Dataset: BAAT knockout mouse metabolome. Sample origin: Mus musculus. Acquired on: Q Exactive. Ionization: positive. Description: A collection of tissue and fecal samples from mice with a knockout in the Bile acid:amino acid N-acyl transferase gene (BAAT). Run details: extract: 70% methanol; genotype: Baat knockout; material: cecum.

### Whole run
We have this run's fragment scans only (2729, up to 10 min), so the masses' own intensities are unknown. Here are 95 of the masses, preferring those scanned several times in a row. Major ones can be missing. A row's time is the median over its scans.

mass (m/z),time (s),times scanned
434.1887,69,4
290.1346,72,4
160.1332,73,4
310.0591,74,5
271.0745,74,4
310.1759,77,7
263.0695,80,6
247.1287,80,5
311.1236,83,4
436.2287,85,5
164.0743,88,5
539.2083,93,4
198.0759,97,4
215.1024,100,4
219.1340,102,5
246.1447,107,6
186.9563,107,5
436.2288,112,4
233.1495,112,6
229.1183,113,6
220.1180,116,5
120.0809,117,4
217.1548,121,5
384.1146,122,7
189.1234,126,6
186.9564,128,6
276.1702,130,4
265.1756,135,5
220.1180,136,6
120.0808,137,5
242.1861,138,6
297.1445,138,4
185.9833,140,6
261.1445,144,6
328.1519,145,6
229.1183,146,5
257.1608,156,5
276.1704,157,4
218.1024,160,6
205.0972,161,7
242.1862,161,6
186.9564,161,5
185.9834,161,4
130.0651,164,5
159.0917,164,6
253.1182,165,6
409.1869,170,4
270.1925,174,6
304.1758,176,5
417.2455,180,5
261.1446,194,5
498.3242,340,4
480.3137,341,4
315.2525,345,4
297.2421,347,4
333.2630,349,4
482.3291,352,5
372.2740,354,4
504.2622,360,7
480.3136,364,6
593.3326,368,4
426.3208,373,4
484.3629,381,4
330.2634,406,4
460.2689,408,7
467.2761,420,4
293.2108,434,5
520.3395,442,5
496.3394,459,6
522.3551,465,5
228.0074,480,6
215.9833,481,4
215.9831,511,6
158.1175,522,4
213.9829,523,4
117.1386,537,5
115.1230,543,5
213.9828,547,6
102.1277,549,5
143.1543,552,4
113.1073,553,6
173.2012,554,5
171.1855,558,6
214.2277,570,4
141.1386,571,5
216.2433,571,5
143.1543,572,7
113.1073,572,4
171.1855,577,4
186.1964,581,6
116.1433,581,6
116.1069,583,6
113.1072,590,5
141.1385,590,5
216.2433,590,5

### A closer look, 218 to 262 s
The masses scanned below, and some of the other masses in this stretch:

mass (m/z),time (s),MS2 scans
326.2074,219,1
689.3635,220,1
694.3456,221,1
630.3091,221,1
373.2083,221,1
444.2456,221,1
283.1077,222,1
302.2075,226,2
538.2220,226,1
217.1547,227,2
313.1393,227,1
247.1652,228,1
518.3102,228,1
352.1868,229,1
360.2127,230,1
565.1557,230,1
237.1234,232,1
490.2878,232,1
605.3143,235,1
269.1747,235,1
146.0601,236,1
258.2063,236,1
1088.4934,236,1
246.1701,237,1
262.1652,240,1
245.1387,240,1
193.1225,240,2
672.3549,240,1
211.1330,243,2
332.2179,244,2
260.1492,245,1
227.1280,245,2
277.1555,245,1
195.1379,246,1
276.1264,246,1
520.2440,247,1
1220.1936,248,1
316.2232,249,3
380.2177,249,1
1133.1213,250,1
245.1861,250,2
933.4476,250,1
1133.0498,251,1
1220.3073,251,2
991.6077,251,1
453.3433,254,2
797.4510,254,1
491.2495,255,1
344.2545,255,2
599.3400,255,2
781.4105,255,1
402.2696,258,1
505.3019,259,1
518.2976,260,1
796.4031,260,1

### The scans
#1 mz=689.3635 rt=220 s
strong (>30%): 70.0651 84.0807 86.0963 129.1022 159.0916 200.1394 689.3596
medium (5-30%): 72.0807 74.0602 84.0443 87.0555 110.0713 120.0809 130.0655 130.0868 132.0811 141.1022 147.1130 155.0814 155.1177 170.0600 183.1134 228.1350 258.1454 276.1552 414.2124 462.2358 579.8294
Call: Likely formula C32H48N8O9 ([M+H]+, ion C32H49N8O9+).
Structure candidates for C32H48N8O9 [M+H]+, most likely first:
  CC(C)CC(NC(=O)C(N)CC(N)=O)C(=O)NC(Cc1c[nH]c2ccccc12)C(=O)NC(CCC(=O)O)C(=O)NC(CCCCN)C(=O)O (in silico): 15%
  other: 85%
Assigned peaks:
  m/z 689.3596 precursor
  m/z 276.1552 C11H22N3O5+
  m/z 228.1350 C10H18N3O3+
  m/z 200.1394 C9H18N3O2+
  m/z 183.1134 C9H15N2O2+
  m/z 170.0600 C11H8NO+
  m/z 159.0916 C10H11N2+
  m/z 155.1177 C8H15N2O+
  m/z 155.0814 C7H11N2O2+
  m/z 147.1130 C6H15N2O2+
  m/z 141.1022 C7H13N2O+
  m/z 132.0811 C9H10N+
  m/z 130.0868 C6H12NO2+
  m/z 130.0655 C9H8N+
  m/z 129.1022 C6H13N2O+
  m/z 120.0809 C8H10N+
  m/z 110.0713 C5H8N3+
  m/z 87.0555 C3H7N2O+
  m/z 86.0963 C5H12N+
  m/z 84.0807 C5H10N+
  m/z 84.0443 C4H6NO+
  m/z 74.0602 C3H8NO+
  m/z 72.0807 C4H10N+
  m/z 70.0651 C4H8N+

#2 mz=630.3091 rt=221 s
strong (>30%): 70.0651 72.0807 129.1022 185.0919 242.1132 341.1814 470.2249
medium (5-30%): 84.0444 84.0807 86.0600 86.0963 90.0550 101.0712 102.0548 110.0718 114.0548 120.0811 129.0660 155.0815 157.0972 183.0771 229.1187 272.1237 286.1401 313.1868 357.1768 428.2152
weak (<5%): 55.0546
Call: By mass alone: 157.0972 C7H13N2O2+, 155.0815 C7H11N2O2+, 129.1022 C6H13N2O+, 129.0660 C5H9N2O2+, 120.0811 C8H10N+, 114.0548 C5H8NO2+, 102.0548 C4H8NO2+, 101.0712 C4H9N2O+, 90.0550 C3H8NO2+, 86.0963 C5H12N+, 86.0600 C4H8NO+, 84.0807 C5H10N+, 84.0444 C4H6NO+, 72.0807 C4H10N+, 70.0651 C4H8N+.

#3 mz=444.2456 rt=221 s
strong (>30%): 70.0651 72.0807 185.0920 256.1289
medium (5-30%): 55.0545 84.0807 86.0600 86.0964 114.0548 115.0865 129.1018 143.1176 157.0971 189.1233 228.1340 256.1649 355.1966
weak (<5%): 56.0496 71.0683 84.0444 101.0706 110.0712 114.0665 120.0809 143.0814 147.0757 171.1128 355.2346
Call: By mass alone: 157.0971 C7H13N2O2+, 143.1176 C7H15N2O+, 115.0865 C5H11N2O+, 114.0548 C5H8NO2+, 86.0964 C5H12N+, 86.0600 C4H8NO+, 84.0807 C5H10N+, 72.0807 C4H10N+, 70.0651 C4H8N+, 55.0545 C4H7+. Tentative formulas, best first: C19H34N5O7+ 0.16.

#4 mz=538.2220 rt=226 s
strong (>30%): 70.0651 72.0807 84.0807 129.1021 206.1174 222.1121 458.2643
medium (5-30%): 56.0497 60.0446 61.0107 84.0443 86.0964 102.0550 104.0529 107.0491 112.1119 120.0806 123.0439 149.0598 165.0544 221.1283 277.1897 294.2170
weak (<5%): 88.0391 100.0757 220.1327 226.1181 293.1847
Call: Likely formula C25H35N3O8S ([M+H]+, ion C25H36N3O8S+).
Assigned peaks:
  m/z 458.2643 C25H36N3O5+ loss of SO3
  m/z 294.2170 C16H28N3O2+
  m/z 293.1847 C16H25N2O3+
  m/z 277.1897 C16H25N2O2+
  m/z 226.1181 C10H16N3O3+
  m/z 222.1121 C12H16NO3+
  m/z 221.1283 C12H17N2O2+
  m/z 206.1174 C12H16NO2+
  m/z 165.0544 C9H9O3+
  m/z 149.0598 C9H9O2+
  m/z 129.1021 C6H13N2O+
  m/z 123.0439 C7H7O2+
  m/z 120.0806 C8H10N+
  m/z 112.1119 C7H14N+
  m/z 107.0491 C7H7O+
  m/z 104.0529 C4H10NS+
  m/z 102.0550 C4H8NO2+
  m/z 100.0757 C5H10NO+
  m/z 86.0964 C5H12N+
  m/z 84.0807 C5H10N+
  m/z 84.0443 C4H6NO+
  m/z 72.0807 C4H10N+
  m/z 70.0651 C4H8N+
  m/z 61.0107 C2H5S+
  m/z 60.0446 C2H6NO+
  m/z 56.0497 C3H6N+

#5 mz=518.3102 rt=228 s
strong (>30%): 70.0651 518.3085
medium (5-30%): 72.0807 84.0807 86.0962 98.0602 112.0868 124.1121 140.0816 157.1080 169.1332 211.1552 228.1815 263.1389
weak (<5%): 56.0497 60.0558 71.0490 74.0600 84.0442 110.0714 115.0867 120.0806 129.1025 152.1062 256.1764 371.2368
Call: By mass alone: 169.1332 C9H17N2O+, 157.1080 C6H13N4O+, 140.0816 C6H10N3O+, 124.1121 C8H14N+, 112.0868 C5H10N3+, 98.0602 C5H8NO+, 86.0962 C5H12N+, 84.0807 C5H10N+, 72.0807 C4H10N+, 70.0651 C4H8N+.

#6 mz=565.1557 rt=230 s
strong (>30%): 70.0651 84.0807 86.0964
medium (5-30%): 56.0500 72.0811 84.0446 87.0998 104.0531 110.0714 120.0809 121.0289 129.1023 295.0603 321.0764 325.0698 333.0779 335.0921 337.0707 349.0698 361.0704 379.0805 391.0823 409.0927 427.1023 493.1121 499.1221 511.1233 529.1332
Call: Precursor loses 2 H2O to 529.1332, 3 H2O to 511.1233. By mass alone: 129.1023 C6H13N2O+, 120.0809 C8H10N+, 110.0714 C5H8N3+, 86.0964 C5H12N+, 84.0807 C5H10N+, 84.0446 C4H6NO+, 72.0811 C4H10N+, 70.0651 C4H8N+, 56.0500 C3H6N+.

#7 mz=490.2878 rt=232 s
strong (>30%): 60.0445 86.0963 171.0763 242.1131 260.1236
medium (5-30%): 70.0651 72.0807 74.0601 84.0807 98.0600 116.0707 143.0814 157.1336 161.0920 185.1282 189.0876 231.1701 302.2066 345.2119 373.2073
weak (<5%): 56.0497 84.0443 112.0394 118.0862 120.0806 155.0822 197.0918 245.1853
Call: Ion formula probably C21H40N5O8+.
Assigned peaks:
  m/z 373.2073 C16H29N4O6+
  m/z 345.2119 C15H29N4O5+
  m/z 302.2066 C14H28N3O4+
  m/z 260.1236 C10H18N3O5+
  m/z 245.1853 C12H25N2O3+
  m/z 242.1131 C10H16N3O4+
  m/z 231.1701 C11H23N2O3+
  m/z 197.0918 C9H13N2O3+
  m/z 189.0876 C7H13N2O4+
  m/z 185.1282 C9H17N2O2+
  m/z 171.0763 C7H11N2O3+
  m/z 161.0920 C6H13N2O3+
  m/z 157.1336 C8H17N2O+
  m/z 143.0814 C6H11N2O2+
  m/z 118.0862 C5H12NO2+
  m/z 116.0707 C5H10NO2+
  m/z 112.0394 C5H6NO2+
  m/z 98.0600 C5H8NO+
  m/z 86.0963 C5H12N+
  m/z 84.0807 C5H10N+
  m/z 74.0601 C3H8NO+
  m/z 72.0807 C4H10N+
  m/z 70.0651 C4H8N+
  m/z 60.0445 C2H6NO+
  m/z 56.0497 C3H6N+

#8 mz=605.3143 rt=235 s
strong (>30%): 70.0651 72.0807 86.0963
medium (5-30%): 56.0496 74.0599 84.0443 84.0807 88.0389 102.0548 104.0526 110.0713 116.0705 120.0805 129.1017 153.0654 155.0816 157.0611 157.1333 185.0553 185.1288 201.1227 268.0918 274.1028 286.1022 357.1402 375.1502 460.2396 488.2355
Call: By mass alone: 157.1333 C8H17N2O+, 157.0611 C6H9N2O3+, 155.0816 C7H11N2O2+, 120.0805 C8H10N+, 116.0705 C5H10NO2+, 110.0713 C5H8N3+, 102.0548 C4H8NO2+, 88.0389 C3H6NO2+, 86.0963 C5H12N+, 84.0807 C5H10N+, 84.0443 C4H6NO+, 74.0599 C3H8NO+, 72.0807 C4H10N+, 70.0651 C4H8N+, 56.0496 C3H6N+. Tentative formulas, best first: C25H45N6O11+ 0.33.

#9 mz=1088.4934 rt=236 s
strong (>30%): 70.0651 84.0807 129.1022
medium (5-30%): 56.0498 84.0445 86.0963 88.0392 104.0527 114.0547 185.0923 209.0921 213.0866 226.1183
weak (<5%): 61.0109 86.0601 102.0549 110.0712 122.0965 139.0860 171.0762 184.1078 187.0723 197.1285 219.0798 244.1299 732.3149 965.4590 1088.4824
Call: By mass alone: 129.1022 C6H13N2O+, 114.0547 C5H8NO2+, 88.0392 C3H6NO2+, 86.0963 C5H12N+, 84.0807 C5H10N+, 84.0445 C4H6NO+, 70.0651 C4H8N+, 56.0498 C3H6N+.

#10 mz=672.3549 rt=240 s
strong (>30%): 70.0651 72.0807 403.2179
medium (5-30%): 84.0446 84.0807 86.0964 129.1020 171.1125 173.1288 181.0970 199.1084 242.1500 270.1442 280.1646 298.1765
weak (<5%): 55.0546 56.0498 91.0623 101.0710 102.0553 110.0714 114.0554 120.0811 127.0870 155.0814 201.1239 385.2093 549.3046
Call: By mass alone: 173.1288 C8H17N2O2+, 171.1125 C8H15N2O2+, 129.1020 C6H13N2O+, 86.0964 C5H12N+, 84.0807 C5H10N+, 84.0446 C4H6NO+, 72.0807 C4H10N+, 70.0651 C4H8N+.

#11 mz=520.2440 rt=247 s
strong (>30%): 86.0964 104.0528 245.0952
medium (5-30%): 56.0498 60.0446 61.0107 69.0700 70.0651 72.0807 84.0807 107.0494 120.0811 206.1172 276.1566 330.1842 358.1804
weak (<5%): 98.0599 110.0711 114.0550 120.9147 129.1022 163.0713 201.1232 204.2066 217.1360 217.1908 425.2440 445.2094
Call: By mass alone: 120.0811 C8H10N+, 107.0494 C7H7O+, 86.0964 C5H12N+, 84.0807 C5H10N+, 72.0807 C4H10N+, 70.0651 C4H8N+, 69.0700 C5H9+, 60.0446 C2H6NO+, 56.0498 C3H6N+.

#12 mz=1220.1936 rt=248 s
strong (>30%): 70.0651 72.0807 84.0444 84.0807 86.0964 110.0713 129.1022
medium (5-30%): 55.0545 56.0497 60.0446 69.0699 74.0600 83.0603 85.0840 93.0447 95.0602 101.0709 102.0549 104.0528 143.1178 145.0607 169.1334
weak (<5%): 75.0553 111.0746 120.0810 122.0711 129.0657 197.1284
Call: By mass alone: 169.1334 C9H17N2O+, 145.0607 C5H9N2O3+, 143.1178 C7H15N2O+, 129.1022 C6H13N2O+, 110.0713 C5H8N3+, 102.0549 C4H8NO2+, 101.0709 C4H9N2O+, 95.0602 C5H7N2+, 93.0447 C5H5N2+, 86.0964 C5H12N+, 84.0807 C5H10N+, 84.0444 C4H6NO+, 83.0603 C4H7N2+, 74.0600 C3H8NO+, 72.0807 C4H10N+, 70.0651 C4H8N+, 69.0699 C5H9+, 60.0446 C2H6NO+, 56.0497 C3H6N+, 55.0545 C4H7+.

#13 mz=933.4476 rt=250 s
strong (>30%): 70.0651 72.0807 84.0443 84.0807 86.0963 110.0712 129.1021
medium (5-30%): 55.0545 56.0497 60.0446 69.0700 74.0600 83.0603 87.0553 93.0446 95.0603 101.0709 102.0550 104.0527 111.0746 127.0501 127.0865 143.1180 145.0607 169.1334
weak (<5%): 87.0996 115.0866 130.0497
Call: By mass alone: 169.1334 C9H17N2O+, 145.0607 C5H9N2O3+, 143.1180 C7H15N2O+, 129.1021 C6H13N2O+, 127.0865 C6H11N2O+, 127.0501 C5H7N2O2+, 110.0712 C5H8N3+, 102.0550 C4H8NO2+, 101.0709 C4H9N2O+, 95.0603 C5H7N2+, 93.0446 C5H5N2+, 87.0553 C3H7N2O+, 86.0963 C5H12N+, 84.0807 C5H10N+, 84.0443 C4H6NO+, 83.0603 C4H7N2+, 74.0600 C3H8NO+, 72.0807 C4H10N+, 70.0651 C4H8N+, 69.0700 C5H9+, 60.0446 C2H6NO+, 56.0497 C3H6N+, 55.0545 C4H7+.

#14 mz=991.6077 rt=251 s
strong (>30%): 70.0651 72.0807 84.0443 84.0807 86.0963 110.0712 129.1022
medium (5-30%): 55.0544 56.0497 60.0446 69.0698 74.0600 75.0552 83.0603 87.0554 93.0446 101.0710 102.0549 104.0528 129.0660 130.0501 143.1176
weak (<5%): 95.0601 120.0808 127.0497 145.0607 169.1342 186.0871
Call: By mass alone: 143.1176 C7H15N2O+, 130.0501 C5H8NO3+, 129.1022 C6H13N2O+, 129.0660 C5H9N2O2+, 110.0712 C5H8N3+, 102.0549 C4H8NO2+, 101.0710 C4H9N2O+, 93.0446 C5H5N2+, 87.0554 C3H7N2O+, 86.0963 C5H12N+, 84.0807 C5H10N+, 84.0443 C4H6NO+, 83.0603 C4H7N2+, 75.0552 C2H7N2O+, 74.0600 C3H8NO+, 72.0807 C4H10N+, 70.0651 C4H8N+, 69.0698 C5H9+, 60.0446 C2H6NO+, 56.0497 C3H6N+, 55.0544 C4H7+.

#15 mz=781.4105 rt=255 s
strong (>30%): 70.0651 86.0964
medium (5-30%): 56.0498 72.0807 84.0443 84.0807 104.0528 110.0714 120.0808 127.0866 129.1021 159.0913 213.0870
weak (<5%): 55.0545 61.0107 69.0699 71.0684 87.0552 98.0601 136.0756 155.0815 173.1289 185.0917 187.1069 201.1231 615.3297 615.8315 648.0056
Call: By mass alone: 159.0913 C10H11N2+, 129.1021 C6H13N2O+, 127.0866 C6H11N2O+, 120.0808 C8H10N+, 110.0714 C5H8N3+, 86.0964 C5H12N+, 84.0807 C5H10N+, 84.0443 C4H6NO+, 72.0807 C4H10N+, 70.0651 C4H8N+, 56.0498 C3H6N+.

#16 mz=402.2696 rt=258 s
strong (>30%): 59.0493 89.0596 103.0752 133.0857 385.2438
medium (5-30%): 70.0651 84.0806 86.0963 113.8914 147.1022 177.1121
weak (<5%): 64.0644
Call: [M+NH4]+ of C17H36O9; best candidate, uncertain: COCCOCCOCCOCCOCCOCCOCCOCCO. Class: Organooxygen compounds.
Structure candidates for C17H36O9 [M+NH4]+, most likely first:
  COCCOCCOCCOCCOCCOCCOCCOCCO: 70%
  other: 30%
Assigned peaks:
  m/z 385.2438 C17H37O9+ loss of NH3
  m/z 177.1121 C8H17O4+
  m/z 147.1022 C7H15O3+
  m/z 133.0857 C6H13O3+
  m/z 103.0752 C5H11O2+
  m/z 89.0596 C4H9O2+
  m/z 59.0493 C3H7O+

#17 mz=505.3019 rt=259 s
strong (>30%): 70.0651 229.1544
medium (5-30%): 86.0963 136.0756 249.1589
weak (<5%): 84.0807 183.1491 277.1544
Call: [M+H]+ of C26H40N4O6; a weak lead is CCC(C)C(NC(=O)C1CCCN1C(=O)C(NC(=O)C(N)Cc1ccc(O)cc1)C(C)CC)C(=O)O or something close to it.
Assigned peaks:
  m/z 249.1589 C14H21N2O2+
  m/z 229.1544 C11H21N2O3+
  m/z 136.0756 C8H10NO+
  m/z 86.0963 C5H12N+
  m/z 70.0651 C4H8N+

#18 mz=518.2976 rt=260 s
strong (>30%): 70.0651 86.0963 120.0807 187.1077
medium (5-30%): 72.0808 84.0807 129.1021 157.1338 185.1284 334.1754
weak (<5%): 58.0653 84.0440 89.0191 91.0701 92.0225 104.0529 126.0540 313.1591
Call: Ion formula probably C26H40N5O6+. This ion alone may not settle the call.
Assigned peaks:
  m/z 334.1754 C17H24N3O4+
  m/z 187.1077 C8H15N2O3+
  m/z 185.1284 C9H17N2O2+
  m/z 157.1338 C8H17N2O+
  m/z 129.1021 C6H13N2O+
  m/z 120.0807 C8H10N+
  m/z 86.0963 C5H12N+
  m/z 84.0807 C5H10N+
  m/z 72.0808 C4H10N+
  m/z 70.0651 C4H8N+
  m/z 58.0653 C3H8N+

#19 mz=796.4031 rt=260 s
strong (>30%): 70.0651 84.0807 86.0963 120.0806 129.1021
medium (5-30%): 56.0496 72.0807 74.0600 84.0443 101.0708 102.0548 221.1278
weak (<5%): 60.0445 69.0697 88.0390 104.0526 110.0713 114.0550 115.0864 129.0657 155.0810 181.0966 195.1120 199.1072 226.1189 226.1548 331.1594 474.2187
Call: By mass alone: 129.1021 C6H13N2O+, 120.0806 C8H10N+, 102.0548 C4H8NO2+, 101.0708 C4H9N2O+, 86.0963 C5H12N+, 84.0807 C5H10N+, 84.0443 C4H6NO+, 74.0600 C3H8NO+, 72.0807 C4H10N+, 70.0651 C4H8N+, 56.0496 C3H6N+.

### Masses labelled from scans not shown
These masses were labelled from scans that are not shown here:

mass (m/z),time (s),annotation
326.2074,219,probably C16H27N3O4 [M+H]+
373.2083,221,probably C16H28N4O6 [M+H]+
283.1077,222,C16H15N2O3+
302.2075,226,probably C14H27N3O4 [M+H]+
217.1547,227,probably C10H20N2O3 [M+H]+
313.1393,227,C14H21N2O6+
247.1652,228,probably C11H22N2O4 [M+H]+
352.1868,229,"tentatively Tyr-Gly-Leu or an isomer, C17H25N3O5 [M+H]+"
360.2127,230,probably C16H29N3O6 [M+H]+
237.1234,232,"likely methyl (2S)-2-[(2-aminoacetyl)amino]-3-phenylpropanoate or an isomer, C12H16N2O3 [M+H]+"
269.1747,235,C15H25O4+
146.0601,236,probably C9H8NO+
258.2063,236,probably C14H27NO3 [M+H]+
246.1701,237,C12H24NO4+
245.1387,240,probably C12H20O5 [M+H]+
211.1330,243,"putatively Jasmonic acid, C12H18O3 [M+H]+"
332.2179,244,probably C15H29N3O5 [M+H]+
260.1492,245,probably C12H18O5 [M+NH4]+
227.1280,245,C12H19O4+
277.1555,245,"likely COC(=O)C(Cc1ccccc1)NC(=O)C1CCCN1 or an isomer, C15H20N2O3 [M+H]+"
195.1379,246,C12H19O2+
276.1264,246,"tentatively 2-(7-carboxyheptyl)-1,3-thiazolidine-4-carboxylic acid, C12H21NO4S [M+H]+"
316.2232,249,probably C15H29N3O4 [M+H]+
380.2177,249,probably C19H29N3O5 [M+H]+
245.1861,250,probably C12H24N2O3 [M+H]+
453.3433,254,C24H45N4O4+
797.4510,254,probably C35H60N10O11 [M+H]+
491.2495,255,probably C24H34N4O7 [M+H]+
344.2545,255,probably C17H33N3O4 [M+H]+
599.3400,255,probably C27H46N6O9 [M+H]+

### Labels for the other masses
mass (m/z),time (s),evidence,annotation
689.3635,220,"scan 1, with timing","probably C32H48N8O9 [M+H]+, though it may just be [2M+K]+ of the molecule that gives 326.2074 (C16H27N3O4)"
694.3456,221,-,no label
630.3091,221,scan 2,no label
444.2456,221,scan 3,no label
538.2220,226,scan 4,probably C25H35N3O8S [M+H]+
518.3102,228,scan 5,no label
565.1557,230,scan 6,no label
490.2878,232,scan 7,tentatively C21H40N5O8+
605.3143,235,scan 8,no label
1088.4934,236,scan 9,no label
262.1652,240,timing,probably [M+NH4]+ of the molecule that gives 245.1387 (C12H20O5)
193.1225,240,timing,probably [M+H-H2O]+ of the molecule that gives 211.1330 (putatively Jasmonic acid)
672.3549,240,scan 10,no label
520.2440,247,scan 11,no label
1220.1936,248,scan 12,no label
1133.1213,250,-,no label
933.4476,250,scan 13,no label
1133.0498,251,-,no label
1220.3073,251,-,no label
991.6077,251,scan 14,no label
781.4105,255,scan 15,no label
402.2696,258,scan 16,"tentatively COCCOCCOCCOCCOCCOCCOCCOCCO, C17H36O9 [M+NH4]+, usually a lab contaminant"
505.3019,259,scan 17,"tentatively CCC(C)C(NC(=O)C1CCCN1C(=O)C(NC(=O)C(N)Cc1ccc(O)cc1)C(C)CC)C(=O)O or an isomer, C26H40N4O6 [M+H]+"
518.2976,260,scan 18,tentatively C26H40N5O6+
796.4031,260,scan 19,no label

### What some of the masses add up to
- At 240 s, 2 masses probably come from one molecule, C12H20O5: 245.1387 [M+H]+ and 262.1652 [M+NH4]+.
- At 243 s, 2 masses probably come from one molecule, putatively Jasmonic acid (C12H18O3): 211.1330 [M+H]+ and 193.1225 [M+H-H2O]+.